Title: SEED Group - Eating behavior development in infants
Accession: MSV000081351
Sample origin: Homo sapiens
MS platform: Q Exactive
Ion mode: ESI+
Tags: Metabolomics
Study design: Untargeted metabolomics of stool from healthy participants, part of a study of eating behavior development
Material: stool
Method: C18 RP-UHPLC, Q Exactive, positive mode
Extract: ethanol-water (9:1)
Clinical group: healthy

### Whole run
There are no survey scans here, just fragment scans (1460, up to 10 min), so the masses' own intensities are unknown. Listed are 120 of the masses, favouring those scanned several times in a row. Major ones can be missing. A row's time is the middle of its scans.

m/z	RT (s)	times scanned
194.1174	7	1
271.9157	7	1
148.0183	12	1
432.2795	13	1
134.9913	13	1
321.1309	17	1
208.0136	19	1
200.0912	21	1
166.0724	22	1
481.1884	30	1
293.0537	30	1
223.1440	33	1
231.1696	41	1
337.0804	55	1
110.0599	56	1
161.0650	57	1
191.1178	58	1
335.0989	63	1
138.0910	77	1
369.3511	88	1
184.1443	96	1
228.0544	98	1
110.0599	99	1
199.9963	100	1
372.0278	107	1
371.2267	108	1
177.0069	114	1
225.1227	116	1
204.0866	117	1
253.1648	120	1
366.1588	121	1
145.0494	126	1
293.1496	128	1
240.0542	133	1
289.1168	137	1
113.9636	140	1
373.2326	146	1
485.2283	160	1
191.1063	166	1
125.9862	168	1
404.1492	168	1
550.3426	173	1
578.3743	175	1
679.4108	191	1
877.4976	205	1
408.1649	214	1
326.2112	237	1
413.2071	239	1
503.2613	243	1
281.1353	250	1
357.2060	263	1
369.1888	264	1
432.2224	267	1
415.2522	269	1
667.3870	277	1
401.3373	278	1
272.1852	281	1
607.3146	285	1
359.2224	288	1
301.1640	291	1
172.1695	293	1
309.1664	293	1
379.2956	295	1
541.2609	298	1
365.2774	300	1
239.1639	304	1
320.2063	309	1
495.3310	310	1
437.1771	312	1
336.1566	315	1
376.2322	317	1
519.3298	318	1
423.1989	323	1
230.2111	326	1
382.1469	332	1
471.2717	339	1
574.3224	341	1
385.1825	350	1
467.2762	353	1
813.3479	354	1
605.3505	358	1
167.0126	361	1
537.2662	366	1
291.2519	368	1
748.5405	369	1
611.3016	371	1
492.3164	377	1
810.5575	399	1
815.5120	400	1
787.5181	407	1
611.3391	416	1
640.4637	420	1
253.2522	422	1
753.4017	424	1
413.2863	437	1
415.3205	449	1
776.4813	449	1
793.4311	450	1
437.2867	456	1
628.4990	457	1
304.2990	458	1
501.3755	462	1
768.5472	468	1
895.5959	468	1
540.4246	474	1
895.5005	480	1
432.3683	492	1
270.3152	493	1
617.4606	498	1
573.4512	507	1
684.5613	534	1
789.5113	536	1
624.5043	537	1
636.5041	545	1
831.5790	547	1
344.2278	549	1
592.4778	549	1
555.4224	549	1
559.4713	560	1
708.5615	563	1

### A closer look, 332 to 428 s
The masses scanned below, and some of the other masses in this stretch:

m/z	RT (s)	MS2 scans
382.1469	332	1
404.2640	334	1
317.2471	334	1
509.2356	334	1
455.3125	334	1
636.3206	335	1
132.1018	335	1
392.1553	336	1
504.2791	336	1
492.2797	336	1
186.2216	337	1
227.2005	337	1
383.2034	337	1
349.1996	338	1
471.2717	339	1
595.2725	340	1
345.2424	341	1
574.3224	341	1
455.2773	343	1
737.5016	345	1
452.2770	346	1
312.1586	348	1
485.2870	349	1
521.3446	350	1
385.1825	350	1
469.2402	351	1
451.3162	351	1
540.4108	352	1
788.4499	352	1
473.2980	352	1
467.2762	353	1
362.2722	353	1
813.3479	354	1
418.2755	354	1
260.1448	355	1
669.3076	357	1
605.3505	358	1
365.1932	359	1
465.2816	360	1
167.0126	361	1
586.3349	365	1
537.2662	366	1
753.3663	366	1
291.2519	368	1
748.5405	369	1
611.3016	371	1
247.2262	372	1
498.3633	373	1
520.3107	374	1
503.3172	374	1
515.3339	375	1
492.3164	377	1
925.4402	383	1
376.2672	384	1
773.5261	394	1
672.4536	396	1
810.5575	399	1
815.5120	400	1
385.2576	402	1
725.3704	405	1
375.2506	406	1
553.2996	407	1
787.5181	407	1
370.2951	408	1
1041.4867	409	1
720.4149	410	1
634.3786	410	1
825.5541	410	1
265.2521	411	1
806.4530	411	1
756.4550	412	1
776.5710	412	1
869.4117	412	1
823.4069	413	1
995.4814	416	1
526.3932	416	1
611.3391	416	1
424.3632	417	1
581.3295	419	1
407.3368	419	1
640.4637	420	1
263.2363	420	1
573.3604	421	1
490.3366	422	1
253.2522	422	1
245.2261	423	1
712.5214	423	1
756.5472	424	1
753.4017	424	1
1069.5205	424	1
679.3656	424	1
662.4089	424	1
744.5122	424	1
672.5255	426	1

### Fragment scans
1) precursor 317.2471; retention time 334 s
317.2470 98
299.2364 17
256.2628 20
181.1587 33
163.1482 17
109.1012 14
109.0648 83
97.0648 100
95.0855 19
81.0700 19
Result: [M+H]+ of C21H32O2; best candidate, uncertain: 20-hydroxypregn-4-en-3-one, CC(O)C1CCC2C3CCC4=CC(=O)CCC4(C)C3CCC12C. Likely class: Steroids and steroid derivatives.
Ranked candidates for C21H32O2 [M+H]+:
  20-hydroxypregn-4-en-3-one, CC(O)C1CCC2C3CCC4=CC(=O)CCC4(C)C3CCC12C, p=0.54
  Calusterone, CC1CC2=CC(=O)CCC2(C)C2CCC3(C)C(CCC3(C)O)C12, p=0.07
  CC1CC2=CC(=O)CCC2(C)C2CCC3(C)C(O)CCC3C12C, p=0.04
  not listed, p=0.35
Fragment ions:
  317.2470: C21H33O2+ precursor
  299.2364: C21H31O+ (loss of H2O)
  181.1587: C12H21O+
  163.1482: C12H19+
  109.1012: C8H13+
  109.0648: C7H9O+
  97.0648: C6H9O+
  95.0855: C7H11+
  81.0700: C6H9+

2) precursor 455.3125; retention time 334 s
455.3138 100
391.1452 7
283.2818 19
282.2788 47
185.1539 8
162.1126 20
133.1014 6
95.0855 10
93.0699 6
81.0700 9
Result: Ion formula probably C27H44NaO4+. Another ion of the same compound would help confirm this.

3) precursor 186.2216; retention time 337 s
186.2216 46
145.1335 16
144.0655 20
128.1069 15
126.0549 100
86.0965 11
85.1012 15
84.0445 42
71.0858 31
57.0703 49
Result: Composition C12H28N+; not identified further. Much of the strong signal is not assigned to this ion.

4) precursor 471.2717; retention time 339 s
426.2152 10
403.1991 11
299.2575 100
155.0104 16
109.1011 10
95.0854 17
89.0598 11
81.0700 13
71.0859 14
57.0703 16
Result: Probably LPG 15:0, C21H43O9P, as [M+H]+.
Fragment ions:
  299.2575: C18H35O3+
  155.0104: C3H8O5P+
  109.1011: C8H13+
  95.0854: C7H11+
  89.0598: C4H9O2+
  81.0700: C6H9+
  71.0859: C5H11+
  57.0703: C4H9+

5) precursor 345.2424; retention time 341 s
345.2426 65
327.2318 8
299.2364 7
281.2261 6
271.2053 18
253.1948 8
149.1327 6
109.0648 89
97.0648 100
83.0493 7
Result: [M+H]+ of C22H32O3; best candidate, uncertain: 3-oxo-23,24-bisnor-4-cholenoate, CC(C(=O)O)C1CCC2C3CCC4=CC(=O)CCC4(C)C3CCC12C. Likely class: Steroids and steroid derivatives.
Ranked candidates for C22H32O3 [M+H]+:
  3-oxo-23,24-bisnor-4-cholenoate, CC(C(=O)O)C1CCC2C3CCC4=CC(=O)CCC4(C)C3CCC12C, p=0.57
  CC(O)(C=O)C1CCC2C3CCC4=CC(=O)CCC4(C)C3CCC21C, p=0.06
  Testosterone propionate, CCC(=O)OC1CCC2C3CC=C4CC(=O)CCC4(C)C3CCC12C, p=0.04
  not listed, p=0.33
Fragment ions:
  345.2426: C22H33O3+ precursor
  327.2318: C22H31O2+ (loss of H2O)
  299.2364: C21H31O+ (loss of CH2O2)
  281.2261: C21H29+ (loss of CH2O2 + H2O)
  271.2053: C19H27O+ (loss of C3H6O2)
  253.1948: C19H25+ (loss of C3H8O3)
  149.1327: C11H17+
  109.0648: C7H9O+
  97.0648: C6H9O+
  83.0493: C5H7O+

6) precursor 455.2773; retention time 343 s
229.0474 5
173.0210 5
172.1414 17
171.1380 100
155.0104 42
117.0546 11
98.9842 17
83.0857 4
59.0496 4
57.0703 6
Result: Ion C21H44O8P+, likely [M+H]+ of C21H43O8P; structure open. A better scan would help confirm this.
Fragment ions:
  229.0474: C6H14O7P+
  173.0210: C3H10O6P+
  171.1380: C10H19O2+
  155.0104: C3H8O5P+
  117.0546: C5H9O3+
  98.9842: H4O4P+
  59.0496: C3H7O+
  57.0703: C4H9+

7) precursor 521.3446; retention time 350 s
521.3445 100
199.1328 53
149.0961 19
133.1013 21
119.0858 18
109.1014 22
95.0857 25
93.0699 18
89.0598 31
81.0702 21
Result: By mass alone: 149.0961 C10H13O+, 119.0858 C9H11+, 109.1014 C8H13+, 95.0857 C7H11+, 93.0699 C7H9+, 89.0598 C4H9O2+, 81.0702 C6H9+. Possible markers: 89.0598 (polyethylene glycol unit).

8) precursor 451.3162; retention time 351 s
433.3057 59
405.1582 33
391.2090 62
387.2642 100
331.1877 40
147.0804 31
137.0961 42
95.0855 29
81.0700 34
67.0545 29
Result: Ion formula probably C25H43N2O5+.
Fragment ions:
  433.3057: C25H41N2O4+ (loss of H2O)
  387.2642: C23H35N2O3+
  147.0804: C10H11O+
  137.0961: C9H13O+
  95.0855: C7H11+
  81.0700: C6H9+
  67.0545: C5H7+

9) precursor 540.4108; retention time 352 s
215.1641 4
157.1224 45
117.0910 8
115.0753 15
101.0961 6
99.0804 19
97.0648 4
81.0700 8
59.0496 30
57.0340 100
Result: Ion C27H58NO9+, likely [M+NH4]+ of C27H54O9; structure open. Likely class: Organooxygen compounds.
Ranked candidates for C27H54O9 [M+NH4]+:
  C=CCOCC(C)OCC(C)OCC(C)OCC(C)OCC(C)OCC(C)OCC(C)OCC(C)O (in silico), p=0.19
  C=CCOC(C)COC(C)COC(C)COC(C)COC(C)COC(C)COC(C)COC(C)CO (in silico), p=0.03
  not listed, p=0.78
Fragment ions:
  157.1224: C9H17O2+
  117.0910: C6H13O2+
  115.0753: C6H11O2+
  101.0961: C6H13O+
  99.0804: C6H11O+
  81.0700: C6H9+
  59.0496: C3H7O+
  57.0340: C3H5O+

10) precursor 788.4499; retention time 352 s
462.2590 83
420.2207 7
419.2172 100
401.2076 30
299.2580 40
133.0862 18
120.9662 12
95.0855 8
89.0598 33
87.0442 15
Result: By mass alone: 95.0855 C7H11+, 89.0598 C4H9O2+, 87.0442 C4H7O2+. Possible markers: 89.0598 (polyethylene glycol unit).

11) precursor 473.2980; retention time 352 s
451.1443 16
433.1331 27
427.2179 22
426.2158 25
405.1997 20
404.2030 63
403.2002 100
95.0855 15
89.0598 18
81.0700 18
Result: By mass alone: 95.0855 C7H11+, 89.0598 C4H9O2+, 81.0700 C6H9+. Possible markers: 89.0598 (polyethylene glycol unit).

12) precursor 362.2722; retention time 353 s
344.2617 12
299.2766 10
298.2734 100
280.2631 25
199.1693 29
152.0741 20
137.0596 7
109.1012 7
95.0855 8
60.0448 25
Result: Ion C19H40NO3S+, likely [M+H]+ of C19H39NO3S; structure open.
Ranked candidates for C19H39NO3S [M+H]+:
  CCCCCCCCCCCCCC(=O)NC(CO)CCS(C)=O (in silico), p=0.19
  not listed, p=0.81
Fragment ions:
  344.2617: C19H38NO2S+ (loss of H2O)
  298.2734: C18H36NO2+ (loss of CH4OS)
  280.2631: C18H34NO+
  199.1693: C12H23O2+
  152.0741: C5H14NO2S+
  137.0596: C8H9O2+
  109.1012: C8H13+
  95.0855: C7H11+
  60.0448: C2H6NO+

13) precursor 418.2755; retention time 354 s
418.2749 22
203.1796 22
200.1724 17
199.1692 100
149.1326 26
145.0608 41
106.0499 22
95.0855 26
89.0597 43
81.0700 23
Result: By mass alone: 149.1326 C11H17+, 145.0608 C5H9N2O3+, 106.0499 C3H8NO3+, 95.0855 C7H11+, 89.0597 C4H9O2+, 81.0700 C6H9+. Possible markers: 89.0597 (polyethylene glycol unit).

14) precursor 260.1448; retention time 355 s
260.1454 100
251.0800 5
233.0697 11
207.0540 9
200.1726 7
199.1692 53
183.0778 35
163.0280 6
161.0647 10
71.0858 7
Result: By mass alone: 71.0858 C5H11+.

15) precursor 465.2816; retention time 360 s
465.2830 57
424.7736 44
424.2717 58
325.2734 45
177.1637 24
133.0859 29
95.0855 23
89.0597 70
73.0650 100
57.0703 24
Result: Ion formula probably C24H42NaO7+. Another ion of the same compound would help confirm this.
Fragment ions:
  465.2830: C24H42NaO7+ precursor
  325.2734: C20H37O3+
  177.1637: C13H21+
  95.0855: C7H11+
  73.0650: C4H9O+
  57.0703: C4H9+

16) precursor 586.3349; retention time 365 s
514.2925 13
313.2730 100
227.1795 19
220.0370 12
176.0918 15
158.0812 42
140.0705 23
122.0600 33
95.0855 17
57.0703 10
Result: Ion C26H53NO11P+, likely [M+H]+ of C26H52NO11P; structure open.
Fragment ions:
  514.2925: C26H45NO7P+
  313.2730: C19H37O3+
  227.1795: C17H23+
  220.0370: C7H11NO5P+
  176.0918: C7H14NO4+
  158.0812: C7H12NO3+
  140.0705: C7H10NO2+
  122.0600: C7H8NO+
  95.0855: C7H11+
  57.0703: C4H9+

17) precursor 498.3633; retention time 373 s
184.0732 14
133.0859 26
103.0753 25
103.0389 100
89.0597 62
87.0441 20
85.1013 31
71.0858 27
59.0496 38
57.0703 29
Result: Tentatively CCCCCCCCCCOCCOCCOCCOCCOCCOCCOCC(=O)O or a related isomer (C24H48O9, [M+NH4]+).
Fragment ions:
  103.0753: C5H11O2+
  103.0389: C4H7O3+
  89.0597: C4H9O2+
  87.0441: C4H7O2+
  85.1013: C6H13+
  71.0858: C5H11+
  59.0496: C3H7O+
  57.0703: C4H9+

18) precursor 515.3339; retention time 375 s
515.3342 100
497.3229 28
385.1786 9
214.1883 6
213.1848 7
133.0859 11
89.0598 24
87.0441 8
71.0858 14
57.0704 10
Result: Ion C29H48NaO6+, likely [M+Na]+ of C29H48O6; structure open.
Fragment ions:
  515.3342: C29H48NaO6+ precursor
  497.3229: C29H46NaO5+ (loss of H2O)
  213.1848: C13H25O2+
  87.0441: C4H7O2+
  71.0858: C5H11+
  57.0704: C4H9+

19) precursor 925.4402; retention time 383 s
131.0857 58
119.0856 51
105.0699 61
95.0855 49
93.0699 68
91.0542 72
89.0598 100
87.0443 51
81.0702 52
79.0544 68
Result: By mass alone: 131.0857 C10H11+, 119.0856 C9H11+, 105.0699 C8H9+, 95.0855 C7H11+, 93.0699 C7H9+, 91.0542 C7H7+, 89.0598 C4H9O2+, 87.0443 C4H7O2+, 81.0702 C6H9+, 79.0544 C6H7+. Possible markers: 91.0542 (benzyl or tropylium), 89.0598 (polyethylene glycol unit).

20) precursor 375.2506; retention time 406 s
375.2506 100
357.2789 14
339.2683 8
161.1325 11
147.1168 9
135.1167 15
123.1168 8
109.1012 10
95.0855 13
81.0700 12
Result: Ion formula probably C23H35O4+. A better scan would help confirm this.
Fragment ions:
  375.2506: C23H35O4+ precursor
  161.1325: C12H17+
  147.1168: C11H15+
  135.1167: C10H15+
  123.1168: C9H15+
  109.1012: C8H13+
  95.0855: C7H11+
  81.0700: C6H9+

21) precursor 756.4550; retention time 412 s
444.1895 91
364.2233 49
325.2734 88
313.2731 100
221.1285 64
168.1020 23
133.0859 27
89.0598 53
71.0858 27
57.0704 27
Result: By mass alone: 89.0598 C4H9O2+, 71.0858 C5H11+, 57.0704 C4H9+. Possible markers: 89.0598 (polyethylene glycol unit).

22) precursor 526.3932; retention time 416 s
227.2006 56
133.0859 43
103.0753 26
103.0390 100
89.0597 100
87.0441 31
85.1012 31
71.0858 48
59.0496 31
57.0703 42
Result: Tentatively CCCCCCCCCCCCOCCOCCOCCOCCOCCOCCOCC(=O)O or a related isomer (C26H52O9, [M+NH4]+). Likely class: Carboxylic acids and derivatives.
Fragment ions:
  227.2006: C14H27O2+
  103.0753: C5H11O2+
  103.0390: C4H7O3+
  89.0597: C4H9O2+
  87.0441: C4H7O2+
  85.1012: C6H13+
  71.0858: C5H11+
  59.0496: C3H7O+
  57.0703: C4H9+

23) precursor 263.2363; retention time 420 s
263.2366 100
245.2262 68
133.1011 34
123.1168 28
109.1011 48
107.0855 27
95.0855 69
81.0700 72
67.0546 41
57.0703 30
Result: Composition C18H31O+; not identified further. Likely class: Fatty Acyls.
Fragment ions:
  263.2366: C18H31O+ precursor
  245.2262: C18H29+ (loss of H2O)
  123.1168: C9H15+
  109.1011: C8H13+
  107.0855: C8H11+
  95.0855: C7H11+
  81.0700: C6H9+
  67.0546: C5H7+
  57.0703: C4H9+

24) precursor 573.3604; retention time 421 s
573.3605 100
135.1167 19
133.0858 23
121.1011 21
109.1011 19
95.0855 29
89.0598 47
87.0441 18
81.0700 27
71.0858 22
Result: Ion C28H54NaO10+, likely [M+Na]+ of C28H54O10; structure open. A better scan would help confirm this.
Fragment ions:
  573.3605: C28H54NaO10+ precursor
  135.1167: C10H15+
  121.1011: C9H13+
  109.1011: C8H13+
  95.0855: C7H11+
  89.0598: C4H9O2+
  87.0441: C4H7O2+
  81.0700: C6H9+
  71.0858: C5H11+

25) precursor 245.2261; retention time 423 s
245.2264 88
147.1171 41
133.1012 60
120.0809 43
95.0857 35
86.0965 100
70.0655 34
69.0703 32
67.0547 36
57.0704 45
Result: By mass alone: 147.1171 C11H15+, 95.0857 C7H11+, 69.0703 C5H9+, 67.0547 C5H7+, 57.0704 C4H9+.

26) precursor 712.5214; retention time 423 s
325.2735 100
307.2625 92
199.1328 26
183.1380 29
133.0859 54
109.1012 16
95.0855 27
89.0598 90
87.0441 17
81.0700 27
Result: Ion C36H74NO12+, likely [M+NH4]+ of C36H70O12; structure open.
Fragment ions:
  325.2735: C20H37O3+
  307.2625: C20H35O2+
  199.1328: C11H19O3+
  183.1380: C11H19O2+
  109.1012: C8H13+
  95.0855: C7H11+
  89.0598: C4H9O2+
  87.0441: C4H7O2+
  81.0700: C6H9+

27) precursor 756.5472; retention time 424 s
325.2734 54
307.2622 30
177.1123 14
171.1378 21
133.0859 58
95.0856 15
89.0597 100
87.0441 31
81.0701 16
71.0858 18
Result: Ion formula probably C38H78NO13+.
Ranked candidates for C38H74O13 [M+NH4]+:
  CCCCCCC(O)CC=CCCCCCCCC(=O)OCCOCCOCCOCCOCCOCCOCCOCCOCCOCCO (in silico), p=0.11
  not listed, p=0.89
Fragment ions:
  325.2734: C20H37O3+
  307.2622: C20H35O2+
  177.1123: C8H17O4+
  171.1378: C10H19O2+
  95.0856: C7H11+
  89.0597: C4H9O2+
  87.0441: C4H7O2+
  81.0701: C6H9+
  71.0858: C5H11+

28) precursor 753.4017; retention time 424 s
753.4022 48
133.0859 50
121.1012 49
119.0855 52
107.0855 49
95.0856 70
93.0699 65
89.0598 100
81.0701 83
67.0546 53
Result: Ranked ion formulas (unconfirmed): C37H62NaO14+ 0.21. By mass alone: 121.1012 C9H13+, 119.0855 C9H11+, 107.0855 C8H11+, 95.0856 C7H11+, 93.0699 C7H9+, 89.0598 C4H9O2+, 81.0701 C6H9+, 67.0546 C5H7+. Possible markers: 89.0598 (polyethylene glycol unit).

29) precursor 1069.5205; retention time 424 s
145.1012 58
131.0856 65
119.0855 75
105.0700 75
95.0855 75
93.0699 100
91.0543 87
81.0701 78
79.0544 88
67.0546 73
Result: Ion formula probably C51H82NaO22+. Another ion of the same compound would help confirm this.
Fragment ions:
  145.1012: C11H13+
  131.0856: C10H11+
  119.0855: C9H11+
  105.0700: C8H9+
  95.0855: C7H11+
  93.0699: C7H9+
  91.0543: C7H7+
  81.0701: C6H9+
  79.0544: C6H7+
  67.0546: C5H7+

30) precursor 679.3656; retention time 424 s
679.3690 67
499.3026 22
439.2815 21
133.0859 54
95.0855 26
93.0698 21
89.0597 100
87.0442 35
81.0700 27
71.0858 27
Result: Ranked ion formulas (unconfirmed): C34H56NaO12+ 0.21. Mass differences fit C6H12O6 to 499.3026. By mass alone: 95.0855 C7H11+, 93.0698 C7H9+, 89.0597 C4H9O2+, 87.0442 C4H7O2+, 81.0700 C6H9+, 71.0858 C5H11+. Possible markers: 89.0597 (polyethylene glycol unit).

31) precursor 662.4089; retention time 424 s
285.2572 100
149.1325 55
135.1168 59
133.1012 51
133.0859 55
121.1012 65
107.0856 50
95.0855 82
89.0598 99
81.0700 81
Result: Ranked ion formulas (unconfirmed): C33H60NO12+ 0.24. By mass alone: 149.1325 C11H17+, 135.1168 C10H15+, 121.1012 C9H13+, 107.0856 C8H11+, 95.0855 C7H11+, 89.0598 C4H9O2+, 81.0700 C6H9+. Possible markers: 89.0598 (polyethylene glycol unit).

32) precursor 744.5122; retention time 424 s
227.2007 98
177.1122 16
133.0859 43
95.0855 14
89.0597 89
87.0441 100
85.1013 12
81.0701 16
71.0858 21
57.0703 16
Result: Ion C36H74NO14+, likely [M+NH4]+ of C36H70O14; structure open. A better scan would help confirm this.
Ranked candidates for C36H70O14 [M+NH4]+:
  CCCCCCCCCCCC(=O)OCCOCCOCCOCCOCCOCCOCCOCCOCCOCCOCCOC(C)=O, p=0.41
  CCCCCCCCCCCC(=O)OCCOCCOCCOCCOCCOCCOCCOCCOCCOCCOCCC(=O)OC, p=0.03
  not listed, p=0.56
Fragment ions:
  227.2007: C14H27O2+
  177.1122: C8H17O4+
  95.0855: C7H11+
  89.0597: C4H9O2+
  87.0441: C4H7O2+
  85.1013: C6H13+
  81.0701: C6H9+
  71.0858: C5H11+
  57.0703: C4H9+

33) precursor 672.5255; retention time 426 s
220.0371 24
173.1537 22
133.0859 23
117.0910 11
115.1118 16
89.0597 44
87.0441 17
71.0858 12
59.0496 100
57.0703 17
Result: Ion C34H74NO11+, likely [M+NH4]+ of C34H70O11; structure open.
Fragment ions:
  173.1537: C10H21O2+
  117.0910: C6H13O2+
  115.1118: C7H15O+
  89.0597: C4H9O2+
  87.0441: C4H7O2+
  71.0858: C5H11+
  59.0496: C3H7O+
  57.0703: C4H9+

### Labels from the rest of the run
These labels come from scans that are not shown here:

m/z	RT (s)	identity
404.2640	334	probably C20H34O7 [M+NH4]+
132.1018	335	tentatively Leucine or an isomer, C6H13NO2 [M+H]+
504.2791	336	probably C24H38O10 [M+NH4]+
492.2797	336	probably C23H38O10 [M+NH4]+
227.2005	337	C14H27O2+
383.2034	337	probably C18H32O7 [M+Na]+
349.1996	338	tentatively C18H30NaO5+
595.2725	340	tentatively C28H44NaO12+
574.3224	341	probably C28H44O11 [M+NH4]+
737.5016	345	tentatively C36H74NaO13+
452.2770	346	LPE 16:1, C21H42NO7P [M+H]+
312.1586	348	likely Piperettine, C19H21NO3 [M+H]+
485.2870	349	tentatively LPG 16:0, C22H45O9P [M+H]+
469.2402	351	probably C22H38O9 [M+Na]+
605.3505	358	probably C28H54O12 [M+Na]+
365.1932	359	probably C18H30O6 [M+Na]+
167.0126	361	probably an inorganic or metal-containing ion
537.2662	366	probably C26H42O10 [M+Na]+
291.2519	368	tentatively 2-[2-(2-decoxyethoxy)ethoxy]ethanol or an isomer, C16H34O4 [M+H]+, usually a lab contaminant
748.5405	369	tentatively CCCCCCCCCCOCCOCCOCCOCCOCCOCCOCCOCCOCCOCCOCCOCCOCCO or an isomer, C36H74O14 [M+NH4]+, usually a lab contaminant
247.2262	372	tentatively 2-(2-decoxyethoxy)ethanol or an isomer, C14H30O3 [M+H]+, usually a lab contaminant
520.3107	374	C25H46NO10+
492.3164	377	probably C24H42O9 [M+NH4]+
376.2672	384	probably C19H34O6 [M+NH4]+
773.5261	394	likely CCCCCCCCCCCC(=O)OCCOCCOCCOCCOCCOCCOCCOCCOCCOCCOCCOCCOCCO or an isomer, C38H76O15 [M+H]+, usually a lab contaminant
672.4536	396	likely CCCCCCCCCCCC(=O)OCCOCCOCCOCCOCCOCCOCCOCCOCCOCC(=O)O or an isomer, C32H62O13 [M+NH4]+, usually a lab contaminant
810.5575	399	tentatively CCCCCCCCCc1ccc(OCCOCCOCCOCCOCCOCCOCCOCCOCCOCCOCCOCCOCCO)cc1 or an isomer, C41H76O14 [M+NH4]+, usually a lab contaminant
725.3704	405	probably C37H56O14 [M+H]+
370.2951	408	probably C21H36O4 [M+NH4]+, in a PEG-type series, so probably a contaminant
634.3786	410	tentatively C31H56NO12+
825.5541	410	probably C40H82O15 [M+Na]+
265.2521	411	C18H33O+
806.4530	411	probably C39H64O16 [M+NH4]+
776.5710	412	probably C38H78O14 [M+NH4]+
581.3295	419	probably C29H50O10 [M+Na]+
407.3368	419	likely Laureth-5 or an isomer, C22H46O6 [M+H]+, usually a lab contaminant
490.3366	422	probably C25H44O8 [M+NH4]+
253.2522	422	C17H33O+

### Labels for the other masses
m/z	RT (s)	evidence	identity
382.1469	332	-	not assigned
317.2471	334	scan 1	tentatively 20-hydroxypregn-4-en-3-one, C21H32O2 [M+H]+
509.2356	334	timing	probably [M+Na]+ of the molecule that gives 504.2791 (C24H38O10)
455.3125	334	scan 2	tentatively C27H44NaO4+
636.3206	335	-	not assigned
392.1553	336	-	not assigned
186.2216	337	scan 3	probably C12H28N+ (the spectrum may be mixed)
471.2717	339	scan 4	likely LPG 15:0, C21H43O9P [M+H]+
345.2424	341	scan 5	tentatively 3-oxo-23,24-bisnor-4-cholenoate, C22H32O3 [M+H]+
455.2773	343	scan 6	probably C21H43O8P [M+H]+
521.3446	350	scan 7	not assigned
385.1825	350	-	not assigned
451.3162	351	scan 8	tentatively C25H43N2O5+
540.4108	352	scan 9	probably C27H54O9 [M+NH4]+
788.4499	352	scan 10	not assigned
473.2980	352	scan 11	not assigned
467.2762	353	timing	probably [M+H-H2O]+ of the molecule that gives 485.2870 (tentatively LPG 16:0)
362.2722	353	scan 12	probably C19H39NO3S [M+H]+
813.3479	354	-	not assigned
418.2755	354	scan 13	not assigned
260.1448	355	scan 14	not assigned
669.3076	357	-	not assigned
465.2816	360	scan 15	tentatively C24H42NaO7+
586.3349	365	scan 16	probably C26H52NO11P [M+H]+
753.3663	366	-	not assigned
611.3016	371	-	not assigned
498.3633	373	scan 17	tentatively CCCCCCCCCCOCCOCCOCCOCCOCCOCCOCC(=O)O or an isomer, C24H48O9 [M+NH4]+, usually a lab contaminant
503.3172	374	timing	probably [M+Na]+ of the molecule that gives 498.3633 (tentatively CCCCCCCCCCOCCOCCOCCOCCOCCOCCOCC(=O)O or an isomer), usually a lab contaminant
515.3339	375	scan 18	probably C29H48O6 [M+Na]+
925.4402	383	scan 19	not assigned
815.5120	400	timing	probably [M+Na]+ of the molecule that gives 810.5575 (C41H76O14), usually a lab contaminant
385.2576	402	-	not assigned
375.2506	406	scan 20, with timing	tentatively C23H35O4+, though it may just be [M+Na]+ of the molecule that gives 370.2951 (C21H36O4)
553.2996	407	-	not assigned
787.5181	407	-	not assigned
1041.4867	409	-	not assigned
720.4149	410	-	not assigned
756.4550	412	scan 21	not assigned
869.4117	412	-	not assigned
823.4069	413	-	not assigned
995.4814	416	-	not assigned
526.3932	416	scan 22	tentatively CCCCCCCCCCCCOCCOCCOCCOCCOCCOCCOCC(=O)O or an isomer, C26H52O9 [M+NH4]+, usually a lab contaminant
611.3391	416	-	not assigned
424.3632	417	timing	probably [M+NH4]+ of the molecule that gives 407.3368 (likely Laureth-5 or an isomer), usually a lab contaminant
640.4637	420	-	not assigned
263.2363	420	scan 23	C18H31O+
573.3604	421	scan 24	probably C28H54O10 [M+Na]+
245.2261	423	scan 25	not assigned
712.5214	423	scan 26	probably C36H70O12 [M+NH4]+
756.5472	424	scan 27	tentatively C38H78NO13+
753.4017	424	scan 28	not assigned
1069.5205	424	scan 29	tentatively C51H82NaO22+
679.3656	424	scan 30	not assigned
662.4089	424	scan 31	not assigned
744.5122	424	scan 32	probably C36H70O14 [M+NH4]+
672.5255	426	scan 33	probably C34H70O11 [M+NH4]+

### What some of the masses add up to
- At 336 s, 2 masses probably come from one molecule, C24H38O10: 504.2791 [M+NH4]+ and 509.2356 [M+Na]+.
- At 349 s, 2 masses probably come from one molecule, tentatively LPG 16:0 (C22H45O9P): 485.2870 [M+H]+ and 467.2762 [M+H-H2O]+.
- At 373 s, 2 masses probably come from one molecule, tentatively CCCCCCCCCCOCCOCCOCCOCCOCCOCCOCC(=O)O or an isomer (C24H48O9), usually a lab contaminant: 498.3633 [M+NH4]+ and 503.3172 [M+Na]+.
- At 399 s, 2 masses probably come from one molecule, tentatively CCCCCCCCCc1ccc(OCCOCCOCCOCCOCCOCCOCCOCCOCCOCCOCCOCCOCCO)cc1 or an isomer (C41H76O14), usually a lab contaminant: 810.5575 [M+NH4]+ and 815.5120 [M+Na]+.
- At 419 s, 2 masses probably come from one molecule, likely Laureth-5 or an isomer (C22H46O6), usually a lab contaminant: 407.3368 [M+H]+ and 424.3632 [M+NH4]+.